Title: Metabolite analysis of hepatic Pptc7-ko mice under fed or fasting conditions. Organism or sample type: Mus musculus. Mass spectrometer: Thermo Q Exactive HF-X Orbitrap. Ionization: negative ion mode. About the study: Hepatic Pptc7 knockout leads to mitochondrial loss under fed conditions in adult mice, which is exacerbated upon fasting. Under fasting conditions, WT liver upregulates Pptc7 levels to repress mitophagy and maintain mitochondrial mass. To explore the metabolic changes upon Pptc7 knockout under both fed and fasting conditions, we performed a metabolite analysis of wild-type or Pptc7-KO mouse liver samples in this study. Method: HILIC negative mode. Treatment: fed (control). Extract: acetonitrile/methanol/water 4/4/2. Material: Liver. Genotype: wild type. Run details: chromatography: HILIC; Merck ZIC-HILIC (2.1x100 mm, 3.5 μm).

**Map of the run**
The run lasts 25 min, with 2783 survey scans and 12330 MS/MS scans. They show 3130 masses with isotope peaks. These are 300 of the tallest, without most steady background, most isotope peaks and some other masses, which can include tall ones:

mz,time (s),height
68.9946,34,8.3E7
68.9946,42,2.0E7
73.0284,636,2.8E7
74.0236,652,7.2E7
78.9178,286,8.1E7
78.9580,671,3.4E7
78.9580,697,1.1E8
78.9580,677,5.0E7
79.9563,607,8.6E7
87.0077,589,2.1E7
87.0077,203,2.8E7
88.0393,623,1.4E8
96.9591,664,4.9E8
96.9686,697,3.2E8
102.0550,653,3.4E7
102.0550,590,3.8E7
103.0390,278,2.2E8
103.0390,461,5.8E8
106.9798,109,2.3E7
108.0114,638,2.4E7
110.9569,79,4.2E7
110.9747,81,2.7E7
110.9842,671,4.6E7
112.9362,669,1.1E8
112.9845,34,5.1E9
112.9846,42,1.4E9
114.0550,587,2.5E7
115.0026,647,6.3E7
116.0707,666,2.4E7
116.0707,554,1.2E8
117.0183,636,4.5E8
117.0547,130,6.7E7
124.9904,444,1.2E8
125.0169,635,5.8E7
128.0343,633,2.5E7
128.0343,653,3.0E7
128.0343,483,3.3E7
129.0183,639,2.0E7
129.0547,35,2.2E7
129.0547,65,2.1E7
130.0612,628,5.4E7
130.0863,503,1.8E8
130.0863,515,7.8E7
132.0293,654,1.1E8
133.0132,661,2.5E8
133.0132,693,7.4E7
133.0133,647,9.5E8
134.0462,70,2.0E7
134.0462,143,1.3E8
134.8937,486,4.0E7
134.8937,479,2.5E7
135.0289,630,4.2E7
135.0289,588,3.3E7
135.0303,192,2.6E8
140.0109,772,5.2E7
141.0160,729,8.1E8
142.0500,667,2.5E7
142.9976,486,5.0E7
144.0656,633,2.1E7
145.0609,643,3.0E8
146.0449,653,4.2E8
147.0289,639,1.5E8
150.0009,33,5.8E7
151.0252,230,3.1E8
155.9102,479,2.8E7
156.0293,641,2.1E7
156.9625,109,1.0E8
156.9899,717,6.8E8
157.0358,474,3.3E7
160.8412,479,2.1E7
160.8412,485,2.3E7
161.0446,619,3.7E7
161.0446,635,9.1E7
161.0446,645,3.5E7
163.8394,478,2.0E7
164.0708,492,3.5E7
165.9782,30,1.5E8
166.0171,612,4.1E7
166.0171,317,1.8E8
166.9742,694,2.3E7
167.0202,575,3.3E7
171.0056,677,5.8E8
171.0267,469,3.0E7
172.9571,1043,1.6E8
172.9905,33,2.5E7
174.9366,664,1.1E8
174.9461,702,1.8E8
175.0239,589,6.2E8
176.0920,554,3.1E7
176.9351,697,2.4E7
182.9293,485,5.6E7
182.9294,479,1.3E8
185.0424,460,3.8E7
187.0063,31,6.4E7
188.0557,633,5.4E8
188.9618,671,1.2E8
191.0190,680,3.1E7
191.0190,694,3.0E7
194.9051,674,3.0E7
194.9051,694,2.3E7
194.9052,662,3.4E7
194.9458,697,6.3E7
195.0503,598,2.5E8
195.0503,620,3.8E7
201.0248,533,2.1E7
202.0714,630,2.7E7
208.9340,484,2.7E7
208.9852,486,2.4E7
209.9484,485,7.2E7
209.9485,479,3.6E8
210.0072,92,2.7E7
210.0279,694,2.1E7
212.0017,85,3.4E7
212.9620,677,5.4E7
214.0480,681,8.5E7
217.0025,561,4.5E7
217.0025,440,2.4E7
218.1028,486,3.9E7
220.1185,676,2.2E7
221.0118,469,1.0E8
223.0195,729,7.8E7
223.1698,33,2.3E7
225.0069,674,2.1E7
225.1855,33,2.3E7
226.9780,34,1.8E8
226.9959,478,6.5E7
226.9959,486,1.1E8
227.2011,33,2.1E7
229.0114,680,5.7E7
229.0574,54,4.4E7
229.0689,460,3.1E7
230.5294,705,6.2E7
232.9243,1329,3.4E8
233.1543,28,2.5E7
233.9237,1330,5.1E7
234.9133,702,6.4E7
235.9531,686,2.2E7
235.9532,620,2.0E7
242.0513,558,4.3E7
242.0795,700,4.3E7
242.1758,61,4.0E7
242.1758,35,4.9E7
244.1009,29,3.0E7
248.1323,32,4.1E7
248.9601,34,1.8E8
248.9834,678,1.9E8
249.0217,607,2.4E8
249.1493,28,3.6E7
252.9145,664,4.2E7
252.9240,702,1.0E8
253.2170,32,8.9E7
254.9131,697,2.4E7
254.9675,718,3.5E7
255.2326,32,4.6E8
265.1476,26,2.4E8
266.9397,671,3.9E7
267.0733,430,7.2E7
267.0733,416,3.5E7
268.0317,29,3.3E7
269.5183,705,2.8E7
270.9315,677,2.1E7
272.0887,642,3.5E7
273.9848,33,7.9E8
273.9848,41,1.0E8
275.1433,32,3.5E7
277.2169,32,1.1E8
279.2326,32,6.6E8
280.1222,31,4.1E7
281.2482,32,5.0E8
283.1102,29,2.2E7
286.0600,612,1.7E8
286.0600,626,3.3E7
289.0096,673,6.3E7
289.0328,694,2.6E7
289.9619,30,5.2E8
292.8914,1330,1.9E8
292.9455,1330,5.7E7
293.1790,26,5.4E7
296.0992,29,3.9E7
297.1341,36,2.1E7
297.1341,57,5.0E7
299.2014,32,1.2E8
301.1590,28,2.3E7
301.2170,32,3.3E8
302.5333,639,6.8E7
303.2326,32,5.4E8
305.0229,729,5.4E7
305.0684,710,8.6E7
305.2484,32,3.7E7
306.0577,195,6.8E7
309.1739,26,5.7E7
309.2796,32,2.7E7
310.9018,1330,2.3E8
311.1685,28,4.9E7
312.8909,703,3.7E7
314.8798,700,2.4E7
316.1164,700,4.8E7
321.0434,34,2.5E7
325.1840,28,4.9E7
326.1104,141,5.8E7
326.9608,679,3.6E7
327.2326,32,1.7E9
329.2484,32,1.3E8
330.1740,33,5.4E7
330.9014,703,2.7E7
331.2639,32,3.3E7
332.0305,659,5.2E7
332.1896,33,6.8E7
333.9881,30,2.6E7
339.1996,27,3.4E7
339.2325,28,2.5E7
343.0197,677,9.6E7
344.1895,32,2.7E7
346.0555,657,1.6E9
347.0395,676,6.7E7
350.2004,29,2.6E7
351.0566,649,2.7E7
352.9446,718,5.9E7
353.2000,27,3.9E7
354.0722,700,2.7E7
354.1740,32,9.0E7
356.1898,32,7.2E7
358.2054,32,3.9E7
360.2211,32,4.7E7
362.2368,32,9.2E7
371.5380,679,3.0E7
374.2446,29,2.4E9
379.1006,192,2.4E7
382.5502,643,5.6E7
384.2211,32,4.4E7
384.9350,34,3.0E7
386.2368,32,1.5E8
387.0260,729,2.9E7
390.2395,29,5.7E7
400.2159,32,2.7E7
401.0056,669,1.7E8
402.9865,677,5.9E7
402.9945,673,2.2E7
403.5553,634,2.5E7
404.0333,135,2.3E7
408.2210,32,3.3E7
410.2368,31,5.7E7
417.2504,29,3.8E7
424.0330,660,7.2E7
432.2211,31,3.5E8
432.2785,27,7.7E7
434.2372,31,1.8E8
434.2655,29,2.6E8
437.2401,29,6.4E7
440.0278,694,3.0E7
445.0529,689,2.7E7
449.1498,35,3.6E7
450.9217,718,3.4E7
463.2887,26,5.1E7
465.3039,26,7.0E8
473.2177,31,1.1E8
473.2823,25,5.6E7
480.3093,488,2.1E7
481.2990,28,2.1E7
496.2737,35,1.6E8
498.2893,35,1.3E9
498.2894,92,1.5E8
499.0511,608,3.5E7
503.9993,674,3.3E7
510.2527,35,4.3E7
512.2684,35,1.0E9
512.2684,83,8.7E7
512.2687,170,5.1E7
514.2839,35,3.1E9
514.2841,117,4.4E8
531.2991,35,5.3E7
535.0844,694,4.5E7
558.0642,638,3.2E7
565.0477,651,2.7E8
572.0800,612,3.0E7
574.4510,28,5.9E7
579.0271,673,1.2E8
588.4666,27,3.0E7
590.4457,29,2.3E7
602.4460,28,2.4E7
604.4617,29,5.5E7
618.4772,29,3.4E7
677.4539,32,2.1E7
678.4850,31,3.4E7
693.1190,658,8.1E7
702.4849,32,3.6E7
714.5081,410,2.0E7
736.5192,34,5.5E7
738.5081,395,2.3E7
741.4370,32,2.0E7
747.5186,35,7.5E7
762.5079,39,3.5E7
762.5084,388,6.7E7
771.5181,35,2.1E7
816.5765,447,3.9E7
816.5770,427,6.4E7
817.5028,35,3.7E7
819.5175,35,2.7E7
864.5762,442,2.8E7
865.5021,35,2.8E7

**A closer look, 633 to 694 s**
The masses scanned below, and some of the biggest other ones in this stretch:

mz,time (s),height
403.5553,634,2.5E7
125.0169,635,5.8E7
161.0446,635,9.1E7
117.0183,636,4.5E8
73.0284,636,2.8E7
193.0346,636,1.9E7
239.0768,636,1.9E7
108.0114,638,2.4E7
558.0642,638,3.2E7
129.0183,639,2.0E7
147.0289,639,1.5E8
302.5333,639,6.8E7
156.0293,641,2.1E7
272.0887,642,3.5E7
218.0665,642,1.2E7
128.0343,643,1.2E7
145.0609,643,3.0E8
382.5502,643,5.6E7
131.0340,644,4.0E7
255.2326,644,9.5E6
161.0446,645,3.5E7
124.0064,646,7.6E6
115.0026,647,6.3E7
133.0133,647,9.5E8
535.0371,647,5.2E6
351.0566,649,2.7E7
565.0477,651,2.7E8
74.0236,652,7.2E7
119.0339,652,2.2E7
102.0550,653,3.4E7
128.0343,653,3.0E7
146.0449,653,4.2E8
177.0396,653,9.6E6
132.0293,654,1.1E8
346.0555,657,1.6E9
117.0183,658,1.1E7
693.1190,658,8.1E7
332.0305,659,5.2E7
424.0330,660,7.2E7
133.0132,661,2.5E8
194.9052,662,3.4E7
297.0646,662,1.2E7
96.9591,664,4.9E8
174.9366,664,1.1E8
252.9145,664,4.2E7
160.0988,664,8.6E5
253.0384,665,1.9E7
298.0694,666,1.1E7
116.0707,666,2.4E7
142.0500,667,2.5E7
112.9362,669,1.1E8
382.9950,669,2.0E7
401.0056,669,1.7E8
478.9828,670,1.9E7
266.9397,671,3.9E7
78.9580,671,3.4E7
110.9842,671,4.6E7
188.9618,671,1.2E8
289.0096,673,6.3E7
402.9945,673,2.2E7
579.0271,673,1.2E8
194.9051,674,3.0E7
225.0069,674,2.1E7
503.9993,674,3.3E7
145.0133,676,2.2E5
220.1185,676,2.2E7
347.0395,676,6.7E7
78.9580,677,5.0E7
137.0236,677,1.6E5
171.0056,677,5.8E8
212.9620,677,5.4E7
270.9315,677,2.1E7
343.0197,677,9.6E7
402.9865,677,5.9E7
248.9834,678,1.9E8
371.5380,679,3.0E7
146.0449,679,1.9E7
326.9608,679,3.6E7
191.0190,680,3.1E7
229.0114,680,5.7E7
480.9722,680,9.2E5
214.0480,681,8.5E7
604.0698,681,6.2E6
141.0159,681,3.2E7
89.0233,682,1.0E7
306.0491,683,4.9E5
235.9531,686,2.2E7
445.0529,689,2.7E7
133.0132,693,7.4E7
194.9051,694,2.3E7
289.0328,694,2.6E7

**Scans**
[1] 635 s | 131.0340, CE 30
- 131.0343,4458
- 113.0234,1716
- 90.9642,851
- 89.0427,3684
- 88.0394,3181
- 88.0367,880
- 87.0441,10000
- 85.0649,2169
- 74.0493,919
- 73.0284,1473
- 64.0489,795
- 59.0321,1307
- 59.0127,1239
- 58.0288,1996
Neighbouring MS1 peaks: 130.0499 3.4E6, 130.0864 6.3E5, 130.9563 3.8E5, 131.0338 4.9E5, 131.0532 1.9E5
Neutral losses: CO2 to 87.0441. No formula scored well. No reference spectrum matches. The spectrum may be mixed.

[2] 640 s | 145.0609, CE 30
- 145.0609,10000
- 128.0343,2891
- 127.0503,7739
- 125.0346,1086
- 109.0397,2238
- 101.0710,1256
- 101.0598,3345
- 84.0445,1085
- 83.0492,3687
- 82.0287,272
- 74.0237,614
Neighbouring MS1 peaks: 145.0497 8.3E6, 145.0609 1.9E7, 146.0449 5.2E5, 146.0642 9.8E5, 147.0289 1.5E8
Likely Glutamine, NC(=O)CCC(N)C(=O)O (C5H10N2O3, [M-H]-). (p = 0.83). Likely class: Carboxylic acids and derivatives.
Peak assignments: m/z 145.0609 C5H9N2O3- (precursor) | m/z 128.0343 C5H6NO3- loss of NH3 | m/z 127.0503 C5H7N2O2- loss of H2O | m/z 109.0397 C5H5N2O- loss of 2 H2O | m/z 101.0710 C4H9N2O- loss of CO2 | m/z 84.0445 C4H6NO- loss of CH3NO2 | m/z 74.0237 C2H4NO2- glycinate
Possible structures for C5H10N2O3 [M-H]- (probability): Glutamine, NC(=O)CCC(N)C(=O)O 0.83 | none of these 0.17

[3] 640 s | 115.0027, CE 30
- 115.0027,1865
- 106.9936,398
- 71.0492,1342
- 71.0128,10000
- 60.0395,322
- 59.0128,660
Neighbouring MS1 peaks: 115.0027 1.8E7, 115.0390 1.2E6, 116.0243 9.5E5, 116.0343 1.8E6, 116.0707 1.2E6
Neutral losses: CO2 to 71.0128. No formula scored well. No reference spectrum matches.

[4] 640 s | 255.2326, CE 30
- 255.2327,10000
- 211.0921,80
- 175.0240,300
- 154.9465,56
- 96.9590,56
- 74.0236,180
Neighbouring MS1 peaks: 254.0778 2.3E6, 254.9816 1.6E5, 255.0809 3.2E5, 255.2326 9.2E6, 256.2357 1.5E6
Ion formula C16H31O2-; adduct and structure open. Possibly formed in the source.

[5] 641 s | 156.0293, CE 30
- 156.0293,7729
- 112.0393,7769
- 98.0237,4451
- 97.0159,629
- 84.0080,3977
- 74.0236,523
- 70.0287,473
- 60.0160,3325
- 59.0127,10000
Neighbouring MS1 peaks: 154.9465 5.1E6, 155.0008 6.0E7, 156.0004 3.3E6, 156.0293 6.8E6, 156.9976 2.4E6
Best ion formula, uncertain: C6H6NO4-. (p = 0.90).
Peak assignments: m/z 156.0293 C6H6NO4- (precursor) | m/z 112.0393 C5H6NO2- loss of CO2 | m/z 98.0237 C4H4NO2- loss of C2H2O2 | m/z 84.0080 C3H2NO2- loss of C3H4O2 | m/z 74.0236 C2H4NO2- loss of C4H2O2 | m/z 70.0287 C3H4NO- loss of C3H2O3 | m/z 59.0127 C2H3O2- loss of C4H3NO2

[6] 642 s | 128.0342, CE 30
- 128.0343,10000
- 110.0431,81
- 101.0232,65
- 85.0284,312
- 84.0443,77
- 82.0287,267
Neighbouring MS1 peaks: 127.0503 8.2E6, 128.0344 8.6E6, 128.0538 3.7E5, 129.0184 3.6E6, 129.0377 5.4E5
Neutral losses: HCN to 101.0232, HNCO to 85.0284, CO2 to 84.0443, CH2O2 to 82.0287. No formula scored well. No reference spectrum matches.

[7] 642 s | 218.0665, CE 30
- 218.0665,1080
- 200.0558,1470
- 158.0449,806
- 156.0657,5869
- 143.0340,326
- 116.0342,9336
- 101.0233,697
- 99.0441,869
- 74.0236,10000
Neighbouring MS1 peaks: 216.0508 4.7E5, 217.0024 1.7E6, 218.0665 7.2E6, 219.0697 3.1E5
C8H12NO6-; most likely C8H13NO6 as [M-H]-. No structure assigned. (p = 1.00). Likely class: Carboxylic acids and derivatives.
Peak assignments: m/z 218.0665 C8H12NO6- (precursor) | m/z 200.0558 C8H10NO5- loss of H2O | m/z 158.0449 C6H8NO4- loss of C2H4O2 | m/z 156.0657 C7H10NO3- loss of CH2O3 | m/z 116.0342 C4H6NO3- | m/z 101.0233 C4H5O3- | m/z 99.0441 C5H7O2- | m/z 74.0236 C2H4NO2-
Possible structures for C8H13NO6 [M-H]- (probability): CC(O)(CC(=O)O)CC(=O)NCC(=O)O 0.28 | none of these 0.72

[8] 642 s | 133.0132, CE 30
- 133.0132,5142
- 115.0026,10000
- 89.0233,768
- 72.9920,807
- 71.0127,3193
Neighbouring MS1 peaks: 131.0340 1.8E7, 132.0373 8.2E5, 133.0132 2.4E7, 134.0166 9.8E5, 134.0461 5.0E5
[M-H]- of C4H6O5; probably Malic acid, O=C(O)CC(O)C(=O)O or a near isomer. (p = 0.82).
Peak assignments: m/z 133.0132 C4H5O5- (precursor) | m/z 115.0026 C4H3O4- loss of H2O | m/z 89.0233 C3H5O3- loss of CO2 | m/z 72.9920 C2HO3- loss of C2H4O2 | m/z 71.0127 C3H3O2- loss of CH2O3
Possible structures for C4H6O5 [M-H]- (probability): Malic acid, O=C(O)CC(O)C(=O)O 0.36 | 2,3-dihydroxy-4-oxobutanoic acid, O=CC(O)C(O)C(=O)O 0.09 | 2,4,4-trihydroxybut-3-enoic acid, O=C(O)C(O)C=C(O)O 0.08 | 3,4,4-trihydroxybut-2-enoic acid, O=C(O)C=C(O)C(O)O 0.04 | none of these 0.43

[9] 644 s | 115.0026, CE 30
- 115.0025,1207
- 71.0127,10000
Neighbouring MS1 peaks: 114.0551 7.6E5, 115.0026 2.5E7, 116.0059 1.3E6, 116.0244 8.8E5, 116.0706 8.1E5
Elutes with scan 8, and the two masses fit one molecule, C4H6O5, as [M-H]- there and [M-H-H2O]- here. Going by this scan only: Neutral losses: CO2 to 71.0127. No formula scored well. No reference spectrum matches.

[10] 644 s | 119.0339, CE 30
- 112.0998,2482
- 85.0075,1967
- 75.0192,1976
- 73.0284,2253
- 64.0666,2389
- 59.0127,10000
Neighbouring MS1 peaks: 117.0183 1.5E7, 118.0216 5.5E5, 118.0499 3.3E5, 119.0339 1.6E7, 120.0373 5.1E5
Possibly a dimer of the ion at 59.0127. Neutral losses: CH2O2 to 73.0284, C2H4O2 to 59.0127. No formula scored well. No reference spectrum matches.

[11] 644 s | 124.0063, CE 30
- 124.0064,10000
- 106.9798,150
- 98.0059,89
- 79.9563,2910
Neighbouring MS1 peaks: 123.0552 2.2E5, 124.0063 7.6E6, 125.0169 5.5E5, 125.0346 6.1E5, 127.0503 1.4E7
Likely inorganic or metal-containing ion. (p = 0.80)

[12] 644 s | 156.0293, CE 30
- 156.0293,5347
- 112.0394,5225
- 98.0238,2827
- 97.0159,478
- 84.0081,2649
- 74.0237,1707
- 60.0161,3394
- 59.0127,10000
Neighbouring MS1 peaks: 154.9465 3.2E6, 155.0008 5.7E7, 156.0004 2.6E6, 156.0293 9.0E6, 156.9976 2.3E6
C6H6NO4-; most likely C6H7NO4 as [M-H]-. No structure assigned. (p = 0.88).
Peak assignments: m/z 156.0293 C6H6NO4- (precursor) | m/z 112.0394 C5H6NO2- loss of CO2 | m/z 98.0238 C4H4NO2- loss of C2H2O2 | m/z 84.0081 C3H2NO2- loss of C3H4O2 | m/z 74.0237 C2H4NO2- loss of C4H2O2 | m/z 59.0127 C2H3O2- loss of C4H3NO2

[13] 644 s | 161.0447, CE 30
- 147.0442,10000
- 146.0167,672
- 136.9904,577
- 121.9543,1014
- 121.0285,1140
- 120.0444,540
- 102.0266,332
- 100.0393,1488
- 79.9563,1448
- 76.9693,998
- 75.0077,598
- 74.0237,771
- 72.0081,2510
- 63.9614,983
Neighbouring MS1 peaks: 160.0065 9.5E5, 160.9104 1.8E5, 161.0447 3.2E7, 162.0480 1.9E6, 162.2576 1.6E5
Ion formula C6H9O5-; adduct and structure open. This scan alone may not settle the call. Much of the strong signal is not assigned to this ion.

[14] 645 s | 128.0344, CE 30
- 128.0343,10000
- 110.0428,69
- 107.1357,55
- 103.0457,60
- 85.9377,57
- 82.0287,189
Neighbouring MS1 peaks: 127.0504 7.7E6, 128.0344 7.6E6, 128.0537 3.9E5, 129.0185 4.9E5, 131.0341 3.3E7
Ion formula C5H6NO3-; adduct and structure open. This scan alone may not settle the call.

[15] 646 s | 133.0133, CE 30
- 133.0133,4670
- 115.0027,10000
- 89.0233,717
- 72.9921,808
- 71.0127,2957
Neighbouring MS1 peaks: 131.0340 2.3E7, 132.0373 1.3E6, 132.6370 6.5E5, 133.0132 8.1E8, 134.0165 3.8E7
[M-H]- of Malic acid (C4H6O5); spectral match. O=C(O)CC(O)C(=O)O No standard was run, so an isomer is possible. Compound class: Organic acids and derivatives > Hydroxy acids and derivatives.
Peak assignments: m/z 133.0133 C4H5O5- (precursor) | m/z 115.0027 C4H3O4- loss of H2O | m/z 89.0233 C3H5O3- loss of CO2 | m/z 72.9921 C2HO3- loss of C2H4O2 | m/z 71.0127 C3H3O2- loss of CH2O3

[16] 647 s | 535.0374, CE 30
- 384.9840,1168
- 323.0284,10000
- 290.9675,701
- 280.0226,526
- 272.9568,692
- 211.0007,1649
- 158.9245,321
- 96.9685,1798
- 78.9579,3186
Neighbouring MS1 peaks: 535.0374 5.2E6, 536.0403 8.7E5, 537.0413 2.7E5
Putatively UDP-xylose (C14H22N2O16P2, [M-H]-): O=c1ccn(C2OC(COP(=O)(O)OP(=O)(O)OC3OCC(O)C(O)C3O)C(O)C2O)c(=O)[nH]1 A positional isomer or stereoisomer could give the same spectrum. Class: Nucleosides, nucleotides, and analogues > Pyrimidine nucleotides.
Peak assignments: m/z 323.0284 C7H17O10P2- | m/z 211.0007 C5H8O7P- | m/z 96.9685 H2O4P- | m/z 78.9579 O3P-

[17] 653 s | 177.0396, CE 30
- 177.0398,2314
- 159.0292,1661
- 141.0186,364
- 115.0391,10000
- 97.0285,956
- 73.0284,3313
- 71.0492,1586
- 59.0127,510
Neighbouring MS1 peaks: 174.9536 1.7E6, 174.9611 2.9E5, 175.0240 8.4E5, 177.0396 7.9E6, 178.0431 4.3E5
Ion formula C6H9O6-; adduct and structure open. (p = 1.00).
Peak assignments: m/z 177.0398 C6H9O6- (precursor) | m/z 159.0292 C6H7O5- loss of H2O | m/z 115.0391 C5H7O3- loss of CH2O3 | m/z 97.0285 C5H5O2- loss of CH4O4 | m/z 73.0284 C3H5O2- | m/z 71.0492 C4H7O- | m/z 59.0127 C2H3O2-

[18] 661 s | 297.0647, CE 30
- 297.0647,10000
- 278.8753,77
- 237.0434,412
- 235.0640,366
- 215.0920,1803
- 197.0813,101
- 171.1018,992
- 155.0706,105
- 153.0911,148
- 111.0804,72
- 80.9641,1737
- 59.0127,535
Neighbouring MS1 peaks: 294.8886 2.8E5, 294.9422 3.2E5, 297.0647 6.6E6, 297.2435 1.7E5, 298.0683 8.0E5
Ion formula C10H17O8S-; adduct and structure open. (p = 0.99).
Peak assignments: m/z 297.0647 C10H17O8S- (precursor) | m/z 237.0434 C8H13O6S- loss of C2H4O2 | m/z 235.0640 C9H15O5S- loss of CH2O3 | m/z 215.0920 C10H15O5- loss of H2O3S | m/z 197.0813 C10H13O4- | m/z 171.1018 C9H15O3- | m/z 155.0706 C8H11O3- | m/z 153.0911 C9H13O2- | m/z 111.0804 C7H11O- | m/z 80.9641 HO3S- | m/z 59.0127 C2H3O2-

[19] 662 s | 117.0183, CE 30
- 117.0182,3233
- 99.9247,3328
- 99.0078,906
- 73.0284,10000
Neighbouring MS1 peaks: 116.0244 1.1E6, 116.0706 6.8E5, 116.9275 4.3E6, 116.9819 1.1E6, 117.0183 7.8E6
Ion formula C4H5O4-; adduct and structure open. (p = 1.00).
Peak assignments: m/z 117.0182 C4H5O4- (precursor) | m/z 99.0078 C4H3O3- loss of H2O | m/z 73.0284 C3H5O2- loss of CO2

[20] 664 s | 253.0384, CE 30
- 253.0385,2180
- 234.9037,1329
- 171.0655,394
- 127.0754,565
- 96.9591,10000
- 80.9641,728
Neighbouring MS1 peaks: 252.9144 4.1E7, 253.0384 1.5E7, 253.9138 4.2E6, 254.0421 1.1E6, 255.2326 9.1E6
C8H13O7S-; most likely C8H14O7S as [M-H]-. No structure assigned. (p = 0.99).
Peak assignments: m/z 253.0385 C8H13O7S- (precursor) | m/z 127.0754 C7H11O2- | m/z 96.9591 HO4S- | m/z 80.9641 HO3S-

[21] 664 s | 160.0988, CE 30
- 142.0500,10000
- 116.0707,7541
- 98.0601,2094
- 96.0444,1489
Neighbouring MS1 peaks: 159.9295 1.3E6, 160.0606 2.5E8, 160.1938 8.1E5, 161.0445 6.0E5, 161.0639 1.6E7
No formula scored well. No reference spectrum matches. The spectrum may be mixed.

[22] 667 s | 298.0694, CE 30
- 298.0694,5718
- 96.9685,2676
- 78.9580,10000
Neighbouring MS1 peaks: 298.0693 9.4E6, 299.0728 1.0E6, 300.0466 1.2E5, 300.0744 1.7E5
Likely Phosphopantothenic acid, CC(C)(COP(=O)(O)O)C(O)C(=O)NCCC(=O)O (C9H18NO8P, [M-H]-). (p = 0.74). Likely class: Carboxylic acids and derivatives.
Peak assignments: m/z 298.0694 C9H17NO8P- (precursor) | m/z 96.9685 H2O4P- dihydrogen phosphate | m/z 78.9580 O3P- metaphosphate
Possible structures for C9H18NO8P [M-H]- (probability): Phosphopantothenic acid, CC(C)(COP(=O)(O)O)C(O)C(=O)NCCC(=O)O 0.74 | CC(NC(=O)C(O)C(C)(C)COP(=O)(O)O)C(=O)O 0.03 | none of these 0.23

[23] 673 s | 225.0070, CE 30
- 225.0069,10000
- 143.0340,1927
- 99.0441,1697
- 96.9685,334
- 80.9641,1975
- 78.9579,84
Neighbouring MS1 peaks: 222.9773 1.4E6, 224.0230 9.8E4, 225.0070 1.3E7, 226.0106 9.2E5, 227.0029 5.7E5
Ion formula C6H9O7S-; adduct and structure open. (p = 0.95).
Peak assignments: m/z 225.0069 C6H9O7S- (precursor) | m/z 143.0340 C6H7O4- loss of H2O3S | m/z 99.0441 C5H7O2- | m/z 80.9641 HO3S-

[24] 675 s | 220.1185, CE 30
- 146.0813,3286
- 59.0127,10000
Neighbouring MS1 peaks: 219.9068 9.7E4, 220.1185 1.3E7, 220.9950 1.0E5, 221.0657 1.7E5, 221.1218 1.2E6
Best ion formula, uncertain: C9H18NO5-. (p = 0.69).
Peak assignments: m/z 146.0813 C6H12NO3- loss of C3H6O2 | m/z 59.0127 C2H3O2-

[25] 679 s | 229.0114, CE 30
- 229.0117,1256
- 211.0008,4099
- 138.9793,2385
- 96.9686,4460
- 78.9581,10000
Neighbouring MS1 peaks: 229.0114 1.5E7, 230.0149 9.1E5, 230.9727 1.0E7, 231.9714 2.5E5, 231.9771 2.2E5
Ion formula C5H10O8P-; adduct and structure open. (p = 1.00).
Peak assignments: m/z 229.0117 C5H10O8P- (precursor) | m/z 211.0008 C5H8O7P- loss of H2O | m/z 138.9793 C2H4O5P- loss of C3H6O3 | m/z 96.9686 H2O4P- | m/z 78.9581 O3P-

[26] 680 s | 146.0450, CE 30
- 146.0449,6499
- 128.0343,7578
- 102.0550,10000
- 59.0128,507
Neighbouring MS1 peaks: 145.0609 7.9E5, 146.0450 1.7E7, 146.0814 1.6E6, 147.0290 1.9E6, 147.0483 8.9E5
Likely glutamic acid, NC(CCC(=O)O)C(=O)O (C5H9NO4, [M-H]-). (p = 0.90). Likely class: Carboxylic acids and derivatives.
Peak assignments: m/z 146.0449 C5H8NO4- (precursor) | m/z 128.0343 C5H6NO3- loss of H2O | m/z 102.0550 C4H8NO2- loss of CO2 | m/z 59.0128 C2H3O2- acetate or sugar cross-ring ion
Possible structures for C5H9NO4 [M-H]- (probability): glutamic acid, NC(CCC(=O)O)C(=O)O 0.90 | none of these 0.10

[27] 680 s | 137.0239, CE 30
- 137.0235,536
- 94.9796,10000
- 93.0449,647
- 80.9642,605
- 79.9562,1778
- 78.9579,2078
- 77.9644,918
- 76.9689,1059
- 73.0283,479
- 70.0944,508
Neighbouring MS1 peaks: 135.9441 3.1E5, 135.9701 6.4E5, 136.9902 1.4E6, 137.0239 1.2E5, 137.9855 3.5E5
Likely inorganic or metal-containing ion. (p = 0.80) The spectrum may be mixed.

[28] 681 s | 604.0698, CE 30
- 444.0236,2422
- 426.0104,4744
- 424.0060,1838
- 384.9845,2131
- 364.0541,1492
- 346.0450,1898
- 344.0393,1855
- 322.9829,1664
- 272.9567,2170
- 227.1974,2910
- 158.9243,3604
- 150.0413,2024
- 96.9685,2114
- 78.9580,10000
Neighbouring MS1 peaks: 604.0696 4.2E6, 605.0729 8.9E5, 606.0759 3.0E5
Guanosine diphosphate mannose, Nc1nc2c(ncn2C2OC(COP(=O)(O)OP(=O)(O)OC3OC(CO)C(O)C(O)C3O)C(O)C2O)c(=O)[nH]1 or a close isomer (C16H25N5O16P2, [M-H]-). (p = 0.94). Likely class: Purine nucleotides.
Peak assignments: m/z 424.0060 C15H12N3O8P2- | m/z 150.0413 C5H4N5O- | m/z 96.9685 H2O4P- | m/z 78.9580 O3P-
Possible structures for C16H25N5O16P2 [M-H]- (probability): Guanosine diphosphate mannose, Nc1nc2c(ncn2C2OC(COP(=O)(O)OP(=O)(O)OC3OC(CO)C(O)C(O)C3O)C(O)C2O)c(=O)[nH]1 0.38 | CC1OC(OP(=O)(O)OP(=O)(O)OCC2OC(n3cnc4c(=O)[nH]c(N)nc43)C(O)C2O)C(O)C(O)C1(O)O 0.09 | NC1=NC(=O)C2N=CN(C3OC(COP(=O)(O)OP(=O)(O)OC4OC(CO)C(O)C(O)C4O)C(O)C3O)C2=N1 0.03 | Nc1[nH]c(=O)nc2c1ncn2C1OC(COP(=O)(O)OP(=O)(O)OC2OC(CO)C(O)C(O)C2O)C(O)C1O 0.03 | none of these 0.47

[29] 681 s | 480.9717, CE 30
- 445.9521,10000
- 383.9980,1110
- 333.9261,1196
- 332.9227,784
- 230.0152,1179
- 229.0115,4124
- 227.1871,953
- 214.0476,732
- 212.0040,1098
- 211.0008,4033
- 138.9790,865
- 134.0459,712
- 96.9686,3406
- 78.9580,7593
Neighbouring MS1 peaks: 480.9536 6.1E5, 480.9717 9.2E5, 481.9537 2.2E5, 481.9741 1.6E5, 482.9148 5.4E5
Likely inorganic or metal-containing ion. (p = 0.80)

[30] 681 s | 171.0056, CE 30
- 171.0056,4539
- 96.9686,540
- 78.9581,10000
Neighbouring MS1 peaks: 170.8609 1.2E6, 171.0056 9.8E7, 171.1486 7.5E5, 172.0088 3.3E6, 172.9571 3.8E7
[M-H]- of C3H9O6P; best candidate, uncertain: Glycerol 3-phosphate, O=P(O)(O)OCC(O)CO. (p = 0.53).
Peak assignments: m/z 171.0056 C3H8O6P- (precursor) | m/z 96.9686 H2O4P- loss of C3H6O2 | m/z 78.9581 O3P- loss of C3H8O3
Possible structures for C3H9O6P [M-H]- (probability): Glycerol 3-phosphate, O=P(O)(O)OCC(O)CO 0.53 | Glycerol 2-phosphate, O=P(O)(O)OC(CO)CO 0.23 | none of these 0.24

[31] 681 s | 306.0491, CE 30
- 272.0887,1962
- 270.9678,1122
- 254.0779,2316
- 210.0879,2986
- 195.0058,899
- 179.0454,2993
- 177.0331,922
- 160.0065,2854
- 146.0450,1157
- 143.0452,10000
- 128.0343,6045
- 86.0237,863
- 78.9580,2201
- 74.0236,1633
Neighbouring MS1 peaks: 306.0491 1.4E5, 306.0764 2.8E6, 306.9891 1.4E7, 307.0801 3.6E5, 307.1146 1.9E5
[M-H]- of C9H14N3O7P; best candidate, uncertain: 2'-deoxycytidine 5'-monophosphate, Nc1ccn(C2CC(O)C(COP(=O)(O)O)O2)c(=O)n1. (p = 0.65) Likely class: Pyrimidine nucleotides. The spectrum may be mixed.
Peak assignments: m/z 210.0879 C9H12N3O3- loss of HO4P | m/z 195.0058 C5H8O6P- | m/z 179.0454 C8H7N2O3- | m/z 146.0450 C5H8NO4- | m/z 143.0452 C5H7N2O3- | m/z 128.0343 C5H6NO3- | m/z 86.0237 C3H4NO2- | m/z 78.9580 O3P- | m/z 74.0236 C2H4NO2-
Possible structures for C9H14N3O7P [M-H]- (probability): 2'-deoxycytidine 5'-monophosphate, Nc1ccn(C2CC(O)C(COP(=O)(O)O)O2)c(=O)n1 0.65 | Nc1ccn(C2CC(O)(P(=O)(O)O)C(CO)O2)c(=O)n1 0.04 | Nc1nc(=O)ccn1C1CC(O)C(COP(=O)(O)O)O1 0.03 | 2'-Deoxycytidine-3'-monophosphate, Nc1ccn(C2CC(OP(=O)(O)O)C(CO)O2)c(=O)n1 0.03 | Nc1ccn(C2CC(O)C(C(O)P(=O)(O)O)O2)c(=O)n1 0.03 | none of these 0.22

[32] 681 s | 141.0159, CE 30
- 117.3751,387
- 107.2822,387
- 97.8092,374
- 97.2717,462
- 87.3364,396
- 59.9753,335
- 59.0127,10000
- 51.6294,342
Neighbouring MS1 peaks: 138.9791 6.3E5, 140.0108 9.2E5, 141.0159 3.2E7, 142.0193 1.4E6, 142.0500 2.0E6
Ion formula CH5N2O6-; adduct and structure open. Possibly formed in the source. Much of the strong signal is not assigned to this ion.

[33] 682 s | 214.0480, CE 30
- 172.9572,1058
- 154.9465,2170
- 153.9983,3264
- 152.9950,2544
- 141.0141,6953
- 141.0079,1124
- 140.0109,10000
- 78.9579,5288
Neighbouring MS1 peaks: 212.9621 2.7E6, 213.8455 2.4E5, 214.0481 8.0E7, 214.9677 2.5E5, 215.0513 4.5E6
Best ion formula, uncertain: C5H13NO6P-. (p = 0.89).
Peak assignments: m/z 152.9950 C3H6O5P- loss of C2H7NO | m/z 140.0109 C2H7NO4P- loss of C3H6O2 | m/z 78.9579 O3P-

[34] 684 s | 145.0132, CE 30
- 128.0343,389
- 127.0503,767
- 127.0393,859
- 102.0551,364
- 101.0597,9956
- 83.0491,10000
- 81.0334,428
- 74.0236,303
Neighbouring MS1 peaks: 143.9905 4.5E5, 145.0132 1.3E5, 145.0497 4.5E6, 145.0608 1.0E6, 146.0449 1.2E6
Ion formula C5H5O5-; adduct and structure open. Much of the strong signal is not assigned to this ion. The spectrum may be mixed.

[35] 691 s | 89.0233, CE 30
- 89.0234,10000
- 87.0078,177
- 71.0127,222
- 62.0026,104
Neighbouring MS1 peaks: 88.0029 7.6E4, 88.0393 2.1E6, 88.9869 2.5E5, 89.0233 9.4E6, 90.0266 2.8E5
C3H5O3-; most likely C3H6O3 as [M-H]-. No structure assigned.

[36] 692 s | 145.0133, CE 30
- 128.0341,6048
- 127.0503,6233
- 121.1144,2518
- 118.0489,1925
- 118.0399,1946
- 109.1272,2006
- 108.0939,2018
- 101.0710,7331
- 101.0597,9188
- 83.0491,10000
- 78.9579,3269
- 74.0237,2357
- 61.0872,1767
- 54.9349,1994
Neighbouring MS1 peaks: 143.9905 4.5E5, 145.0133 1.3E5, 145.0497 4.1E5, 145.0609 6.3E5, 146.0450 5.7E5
Ion formula C5H5O5-; adduct and structure open. Much of the strong signal is not assigned to this ion. The spectrum may be mixed.

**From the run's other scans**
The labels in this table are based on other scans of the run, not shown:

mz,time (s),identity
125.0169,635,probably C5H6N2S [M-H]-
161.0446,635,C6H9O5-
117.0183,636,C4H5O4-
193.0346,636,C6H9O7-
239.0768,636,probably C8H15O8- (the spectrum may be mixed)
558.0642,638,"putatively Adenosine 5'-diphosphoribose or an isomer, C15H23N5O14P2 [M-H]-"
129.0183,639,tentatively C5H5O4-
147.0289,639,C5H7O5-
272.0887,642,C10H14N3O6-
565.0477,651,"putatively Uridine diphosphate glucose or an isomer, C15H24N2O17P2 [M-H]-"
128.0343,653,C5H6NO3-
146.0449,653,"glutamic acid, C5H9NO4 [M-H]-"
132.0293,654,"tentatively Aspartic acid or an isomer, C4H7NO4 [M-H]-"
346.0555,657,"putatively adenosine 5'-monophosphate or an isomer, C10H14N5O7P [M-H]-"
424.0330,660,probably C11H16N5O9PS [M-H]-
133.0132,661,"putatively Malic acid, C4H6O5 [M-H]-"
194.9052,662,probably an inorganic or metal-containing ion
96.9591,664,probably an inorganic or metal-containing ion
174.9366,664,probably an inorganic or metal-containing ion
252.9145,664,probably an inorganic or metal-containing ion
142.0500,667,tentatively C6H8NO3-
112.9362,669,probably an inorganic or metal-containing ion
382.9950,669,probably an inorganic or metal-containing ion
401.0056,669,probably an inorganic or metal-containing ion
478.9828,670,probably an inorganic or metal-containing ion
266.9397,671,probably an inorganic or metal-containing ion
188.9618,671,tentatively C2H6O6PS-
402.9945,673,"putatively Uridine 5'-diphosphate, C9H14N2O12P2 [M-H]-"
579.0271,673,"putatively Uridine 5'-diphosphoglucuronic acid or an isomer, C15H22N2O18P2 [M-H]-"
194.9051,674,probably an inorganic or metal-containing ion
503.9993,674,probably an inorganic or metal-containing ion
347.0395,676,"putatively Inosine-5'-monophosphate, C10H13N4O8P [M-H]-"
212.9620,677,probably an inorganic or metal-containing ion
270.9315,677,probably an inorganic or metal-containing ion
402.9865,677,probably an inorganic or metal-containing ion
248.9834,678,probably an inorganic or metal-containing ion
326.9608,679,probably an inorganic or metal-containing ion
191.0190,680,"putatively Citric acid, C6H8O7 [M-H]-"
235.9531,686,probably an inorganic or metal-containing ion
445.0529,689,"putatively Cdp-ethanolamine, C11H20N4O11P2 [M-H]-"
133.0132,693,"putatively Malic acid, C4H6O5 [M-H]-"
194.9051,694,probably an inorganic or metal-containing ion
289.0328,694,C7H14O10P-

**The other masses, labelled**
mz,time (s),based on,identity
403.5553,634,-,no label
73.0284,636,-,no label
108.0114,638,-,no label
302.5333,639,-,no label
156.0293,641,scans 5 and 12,probably C6H7NO4 [M-H]-
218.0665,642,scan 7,probably C8H13NO6 [M-H]-
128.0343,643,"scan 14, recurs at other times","probably C5H6NO3- (perhaps background, or a peak's tail)"
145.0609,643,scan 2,"likely Glutamine, C5H10N2O3 [M-H]-"
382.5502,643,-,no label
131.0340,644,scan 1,no label
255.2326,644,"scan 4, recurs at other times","probably C16H31O2- (perhaps background, or a peak's tail)"
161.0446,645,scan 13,probably C6H9O5- (the spectrum may be mixed)
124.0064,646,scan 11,probably an inorganic or metal-containing ion
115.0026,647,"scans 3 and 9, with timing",probably [M-H-H2O]- of the molecule that gives 133.0133 (likely Malic acid or an isomer)
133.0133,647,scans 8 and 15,"likely Malic acid or an isomer, C4H6O5 [M-H]-"
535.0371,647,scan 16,"putatively UDP-xylose or an isomer, C14H22N2O16P2 [M-H]-"
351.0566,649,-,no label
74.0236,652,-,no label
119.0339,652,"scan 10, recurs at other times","no label (perhaps background, or a peak's tail)"
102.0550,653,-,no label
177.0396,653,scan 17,C6H9O6-
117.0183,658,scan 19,C4H5O4-
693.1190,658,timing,probably [2M-H]- of the molecule that gives 346.0555 (putatively adenosine 5'-monophosphate or an isomer)
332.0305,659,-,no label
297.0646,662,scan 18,C10H17O8S-
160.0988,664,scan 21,no label
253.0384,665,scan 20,probably C8H14O7S [M-H]-
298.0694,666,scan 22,"likely Phosphopantothenic acid, C9H18NO8P [M-H]-"
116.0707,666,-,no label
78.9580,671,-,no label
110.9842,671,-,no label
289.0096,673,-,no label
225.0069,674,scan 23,C6H9O7S-
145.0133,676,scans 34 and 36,probably C5H5O5- (the spectrum may be mixed)
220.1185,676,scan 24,tentatively C9H18NO5-
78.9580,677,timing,probably an in-source fragment of the molecule that gives 171.0056 (tentatively Glycerol 3-phosphate)
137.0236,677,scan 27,probably an inorganic or metal-containing ion
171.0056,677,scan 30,"tentatively Glycerol 3-phosphate, C3H9O6P [M-H]-"
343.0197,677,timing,probably [2M-H]- of the molecule that gives 171.0056 (tentatively Glycerol 3-phosphate)
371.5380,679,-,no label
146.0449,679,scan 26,"likely glutamic acid, C5H9NO4 [M-H]-"
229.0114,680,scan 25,C5H10O8P-
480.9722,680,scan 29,probably an inorganic or metal-containing ion
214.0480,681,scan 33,tentatively C5H13NO6P-
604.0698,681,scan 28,"Guanosine diphosphate mannose or an isomer, C16H25N5O16P2 [M-H]-"
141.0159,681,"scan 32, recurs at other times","probably CH5N2O6- (the spectrum may be mixed) (perhaps background, or a peak's tail)"
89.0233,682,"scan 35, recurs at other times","probably C3H6O3 [M-H]- (perhaps background, or a peak's tail)"
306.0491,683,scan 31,"tentatively 2'-deoxycytidine 5'-monophosphate, C9H14N3O7P [M-H]- (the spectrum may be mixed)"

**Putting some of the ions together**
- At 647 s, 2 masses probably come from one molecule, likely Malic acid or an isomer (C4H6O5): 133.0133 [M-H]- and 115.0026 [M-H-H2O]-.
- At 657 s, 2 masses probably come from one molecule, putatively adenosine 5'-monophosphate or an isomer (C10H14N5O7P): 346.0555 [M-H]- and 693.1190 [2M-H]-.
- At 677 s, 3 masses probably come from one molecule, tentatively Glycerol 3-phosphate (C3H9O6P): 171.0056 [M-H]-, 343.0197 [2M-H]- and 78.9580 fragment.